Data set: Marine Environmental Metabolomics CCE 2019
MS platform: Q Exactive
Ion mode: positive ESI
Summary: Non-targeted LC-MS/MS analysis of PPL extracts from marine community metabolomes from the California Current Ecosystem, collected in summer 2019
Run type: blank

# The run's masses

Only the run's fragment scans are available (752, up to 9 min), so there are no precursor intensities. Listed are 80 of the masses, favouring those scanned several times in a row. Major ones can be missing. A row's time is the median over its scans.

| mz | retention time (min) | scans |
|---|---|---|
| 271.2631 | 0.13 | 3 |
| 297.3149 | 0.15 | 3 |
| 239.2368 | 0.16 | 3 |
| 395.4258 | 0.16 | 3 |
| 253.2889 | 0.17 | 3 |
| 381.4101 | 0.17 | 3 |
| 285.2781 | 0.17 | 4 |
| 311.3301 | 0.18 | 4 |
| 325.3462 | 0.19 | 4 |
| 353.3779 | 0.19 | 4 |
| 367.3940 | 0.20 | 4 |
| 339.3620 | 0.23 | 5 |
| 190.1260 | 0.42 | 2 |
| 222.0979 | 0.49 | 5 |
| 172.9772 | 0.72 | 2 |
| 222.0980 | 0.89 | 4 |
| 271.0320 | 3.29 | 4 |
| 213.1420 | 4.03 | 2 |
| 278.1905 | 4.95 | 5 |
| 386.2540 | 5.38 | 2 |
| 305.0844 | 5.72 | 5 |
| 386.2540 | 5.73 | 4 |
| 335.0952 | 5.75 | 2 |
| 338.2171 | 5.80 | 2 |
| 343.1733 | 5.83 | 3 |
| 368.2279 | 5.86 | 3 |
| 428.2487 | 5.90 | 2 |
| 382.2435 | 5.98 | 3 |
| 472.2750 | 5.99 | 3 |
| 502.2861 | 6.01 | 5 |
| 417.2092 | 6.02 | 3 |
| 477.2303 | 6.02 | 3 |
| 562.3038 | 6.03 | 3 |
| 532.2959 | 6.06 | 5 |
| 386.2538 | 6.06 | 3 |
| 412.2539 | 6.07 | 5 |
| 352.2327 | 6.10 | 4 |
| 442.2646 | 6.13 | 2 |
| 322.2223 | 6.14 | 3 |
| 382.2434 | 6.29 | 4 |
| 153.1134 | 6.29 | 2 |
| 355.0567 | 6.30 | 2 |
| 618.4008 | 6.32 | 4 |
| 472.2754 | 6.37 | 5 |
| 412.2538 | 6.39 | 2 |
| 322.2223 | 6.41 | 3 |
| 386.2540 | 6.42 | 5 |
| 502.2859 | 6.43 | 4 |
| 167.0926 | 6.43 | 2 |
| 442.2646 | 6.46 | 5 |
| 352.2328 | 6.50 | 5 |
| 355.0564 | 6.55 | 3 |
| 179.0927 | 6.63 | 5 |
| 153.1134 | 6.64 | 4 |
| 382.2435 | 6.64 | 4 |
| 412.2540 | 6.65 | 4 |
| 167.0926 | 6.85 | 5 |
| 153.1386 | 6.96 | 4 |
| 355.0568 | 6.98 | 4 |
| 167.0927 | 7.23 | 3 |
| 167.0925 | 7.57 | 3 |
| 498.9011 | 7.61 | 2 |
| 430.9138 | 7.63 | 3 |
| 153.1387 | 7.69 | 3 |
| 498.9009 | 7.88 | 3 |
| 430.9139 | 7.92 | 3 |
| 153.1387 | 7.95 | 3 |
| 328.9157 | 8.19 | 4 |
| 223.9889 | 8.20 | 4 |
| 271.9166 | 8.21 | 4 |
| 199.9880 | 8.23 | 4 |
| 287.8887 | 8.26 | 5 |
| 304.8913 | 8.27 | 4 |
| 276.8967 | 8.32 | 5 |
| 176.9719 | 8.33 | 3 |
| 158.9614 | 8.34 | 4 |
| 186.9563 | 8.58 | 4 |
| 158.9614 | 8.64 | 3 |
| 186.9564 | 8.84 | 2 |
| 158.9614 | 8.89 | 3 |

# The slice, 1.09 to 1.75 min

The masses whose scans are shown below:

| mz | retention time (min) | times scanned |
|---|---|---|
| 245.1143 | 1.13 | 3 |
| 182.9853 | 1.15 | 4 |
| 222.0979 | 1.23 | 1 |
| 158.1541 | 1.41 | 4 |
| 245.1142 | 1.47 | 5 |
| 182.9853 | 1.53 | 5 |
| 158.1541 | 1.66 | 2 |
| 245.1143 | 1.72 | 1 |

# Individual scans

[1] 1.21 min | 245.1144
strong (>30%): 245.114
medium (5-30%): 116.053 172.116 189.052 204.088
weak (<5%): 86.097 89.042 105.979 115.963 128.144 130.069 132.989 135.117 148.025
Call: Best ion formula, uncertain: C11H21N2S2+. Estimated probability 0.62.
Peak assignments: 89.042: C4H9S+; 105.979: C2H4NS2+; 116.053: C5H10NS+; 128.144: C8H18N+; 132.989: C3H5N2S2+; 148.025: C5H10NS2+ (loss of C6H11N); 172.116: C9H18NS+ (loss of C2H3NS); 189.052: C7H13N2S2+ (loss of C4H8); 204.088: C9H18NS2+ (loss of C2H3N); 245.114: C11H21N2S2+ (precursor)

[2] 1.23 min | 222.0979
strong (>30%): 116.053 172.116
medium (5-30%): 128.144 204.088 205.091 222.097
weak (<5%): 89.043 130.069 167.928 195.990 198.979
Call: Tentatively hydroxy N,N-dibutylcarbamodithioate, CCCCN(CCCC)C(=S)SO (C9H19NOS2, [M+H]+). Estimated probability 0.53.
Peak assignments: 89.043: C4H9S+; 116.053: C5H10NS+; 128.144: C8H18N+ (loss of CH2OS2); 172.116: C9H18NS+ (loss of H2OS); 204.088: C9H18NS2+ (loss of H2O); 222.097: C9H20NOS2+ (precursor)
Ranked candidates for C9H19NOS2 [M+H]+: 0.53 hydroxy N,N-dibutylcarbamodithioate, CCCCN(CCCC)C(=S)SO; 0.47 not listed

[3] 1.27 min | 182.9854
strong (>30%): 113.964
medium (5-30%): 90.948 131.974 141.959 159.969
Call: Likely inorganic or metal-containing ion. Estimated probability 0.80.

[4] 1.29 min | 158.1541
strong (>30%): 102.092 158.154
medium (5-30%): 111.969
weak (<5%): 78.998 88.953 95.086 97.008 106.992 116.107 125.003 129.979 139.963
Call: Likely formula C9H19NO ([M+H]+, ion C9H20NO+). Estimated probability 0.83.
Peak assignments: 95.086: C7H11+; 102.092: C5H12NO+ (loss of C4H8); 158.154: C9H20NO+ (precursor)

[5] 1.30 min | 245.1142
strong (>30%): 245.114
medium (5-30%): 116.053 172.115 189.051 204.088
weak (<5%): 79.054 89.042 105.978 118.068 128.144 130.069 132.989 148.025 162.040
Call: Best ion formula, uncertain: C11H21N2S2+. Estimated probability 0.62.
Peak assignments: 89.042: C4H9S+; 116.053: C5H10NS+; 128.144: C8H18N+; 132.989: C3H5N2S2+; 148.025: C5H10NS2+ (loss of C6H11N); 172.115: C9H18NS+ (loss of C2H3NS); 189.051: C7H13N2S2+ (loss of C4H8); 204.088: C9H18NS2+ (loss of C2H3N); 245.114: C11H21N2S2+ (precursor)

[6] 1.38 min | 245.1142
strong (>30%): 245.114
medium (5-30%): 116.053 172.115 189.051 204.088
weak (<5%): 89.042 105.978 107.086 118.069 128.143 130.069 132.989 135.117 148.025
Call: Best ion formula, uncertain: C11H21N2S2+. Estimated probability 0.62.
Peak assignments: 89.042: C4H9S+; 105.978: C2H4NS2+; 116.053: C5H10NS+; 128.143: C8H18N+; 132.989: C3H5N2S2+; 148.025: C5H10NS2+ (loss of C6H11N); 172.115: C9H18NS+ (loss of C2H3NS); 189.051: C7H13N2S2+ (loss of C4H8); 204.088: C9H18NS2+ (loss of C2H3N); 245.114: C11H21N2S2+ (precursor)

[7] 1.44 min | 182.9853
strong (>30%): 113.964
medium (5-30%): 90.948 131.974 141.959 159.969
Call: Likely inorganic or metal-containing ion. Estimated probability 0.80.

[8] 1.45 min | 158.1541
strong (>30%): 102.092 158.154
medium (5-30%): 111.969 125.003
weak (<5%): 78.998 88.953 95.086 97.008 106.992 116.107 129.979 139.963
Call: Likely formula C9H19NO ([M+H]+, ion C9H20NO+). Estimated probability 0.85.
Peak assignments: 102.092: C5H12NO+ (loss of C4H8); 158.154: C9H20NO+ (precursor)

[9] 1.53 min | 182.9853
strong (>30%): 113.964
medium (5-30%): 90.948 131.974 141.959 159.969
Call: Likely inorganic or metal-containing ion. Estimated probability 0.80.

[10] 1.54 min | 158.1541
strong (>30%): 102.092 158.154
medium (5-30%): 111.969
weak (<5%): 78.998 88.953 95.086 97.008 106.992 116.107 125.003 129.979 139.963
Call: Likely formula C9H19NO ([M+H]+, ion C9H20NO+). Estimated probability 0.85.
Peak assignments: 102.092: C5H12NO+ (loss of C4H8); 158.154: C9H20NO+ (precursor)

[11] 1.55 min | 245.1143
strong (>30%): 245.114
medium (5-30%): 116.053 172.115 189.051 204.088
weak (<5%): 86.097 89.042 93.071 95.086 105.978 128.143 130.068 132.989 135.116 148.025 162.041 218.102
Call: Best ion formula, uncertain: C11H21N2S2+. Estimated probability 0.62.
Peak assignments: 89.042: C4H9S+; 105.978: C2H4NS2+; 116.053: C5H10NS+; 128.143: C8H18N+; 132.989: C3H5N2S2+; 148.025: C5H10NS2+ (loss of C6H11N); 172.115: C9H18NS+ (loss of C2H3NS); 189.051: C7H13N2S2+ (loss of C4H8); 204.088: C9H18NS2+ (loss of C2H3N); 245.114: C11H21N2S2+ (precursor)

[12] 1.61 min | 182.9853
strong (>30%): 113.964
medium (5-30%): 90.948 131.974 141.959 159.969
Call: Likely inorganic or metal-containing ion. Estimated probability 0.80.

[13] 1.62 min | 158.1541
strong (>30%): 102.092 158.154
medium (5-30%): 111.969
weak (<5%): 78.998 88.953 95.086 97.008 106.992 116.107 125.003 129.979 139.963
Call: Likely formula C9H19NO ([M+H]+, ion C9H20NO+). Estimated probability 0.82.
Peak assignments: 95.086: C7H11+; 102.092: C5H12NO+ (loss of C4H8); 158.154: C9H20NO+ (precursor)

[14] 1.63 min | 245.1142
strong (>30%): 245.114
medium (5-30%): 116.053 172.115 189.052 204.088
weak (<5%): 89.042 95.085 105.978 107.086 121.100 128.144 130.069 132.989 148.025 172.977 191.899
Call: Best ion formula, uncertain: C11H21N2S2+. Estimated probability 0.62.
Peak assignments: 89.042: C4H9S+; 116.053: C5H10NS+; 128.144: C8H18N+; 132.989: C3H5N2S2+; 148.025: C5H10NS2+ (loss of C6H11N); 172.115: C9H18NS+ (loss of C2H3NS); 189.052: C7H13N2S2+ (loss of C4H8); 204.088: C9H18NS2+ (loss of C2H3N); 245.114: C11H21N2S2+ (precursor)

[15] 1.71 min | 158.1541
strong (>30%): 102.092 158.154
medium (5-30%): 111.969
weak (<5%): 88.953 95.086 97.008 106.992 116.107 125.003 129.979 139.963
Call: Likely formula C9H19NO ([M+H]+, ion C9H20NO+). Estimated probability 0.87.
Peak assignments: 102.092: C5H12NO+ (loss of C4H8); 158.154: C9H20NO+ (precursor)
Ranked candidates for C9H19NO [M+H]+: 0.10 N-(2-methylpropyl)pentanamide, CCCCC(=O)NCC(C)C; 0.90 not listed

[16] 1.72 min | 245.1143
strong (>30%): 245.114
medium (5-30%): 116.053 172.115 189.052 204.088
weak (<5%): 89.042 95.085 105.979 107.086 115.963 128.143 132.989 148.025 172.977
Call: Best ion formula, uncertain: C11H21N2S2+. Estimated probability 0.62.
Peak assignments: 89.042: C4H9S+; 105.979: C2H4NS2+; 116.053: C5H10NS+; 128.143: C8H18N+; 132.989: C3H5N2S2+; 148.025: C5H10NS2+ (loss of C6H11N); 172.115: C9H18NS+ (loss of C2H3NS); 189.052: C7H13N2S2+ (loss of C4H8); 204.088: C9H18NS2+ (loss of C2H3N); 245.114: C11H21N2S2+ (precursor)

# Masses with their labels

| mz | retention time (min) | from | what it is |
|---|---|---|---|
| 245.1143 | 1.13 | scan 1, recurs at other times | tentatively C11H21N2S2+ (perhaps background, or a peak's tail) |
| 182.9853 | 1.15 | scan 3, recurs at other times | probably an inorganic or metal-containing ion (perhaps background, or a peak's tail) |
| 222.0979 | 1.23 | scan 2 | tentatively hydroxy N,N-dibutylcarbamodithioate, C9H19NOS2 [M+H]+, usually a lab contaminant |
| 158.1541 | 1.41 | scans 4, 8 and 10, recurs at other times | probably C9H19NO [M+H]+ (perhaps background, or a peak's tail) |
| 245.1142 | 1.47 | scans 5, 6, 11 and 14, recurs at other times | tentatively C11H21N2S2+ (perhaps background, or a peak's tail) |
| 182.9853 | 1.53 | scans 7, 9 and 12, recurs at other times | probably an inorganic or metal-containing ion (perhaps background, or a peak's tail) |
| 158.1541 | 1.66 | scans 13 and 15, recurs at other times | probably C9H19NO [M+H]+ (perhaps background, or a peak's tail) |
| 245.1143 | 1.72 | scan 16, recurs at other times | tentatively C11H21N2S2+ (perhaps background, or a peak's tail) |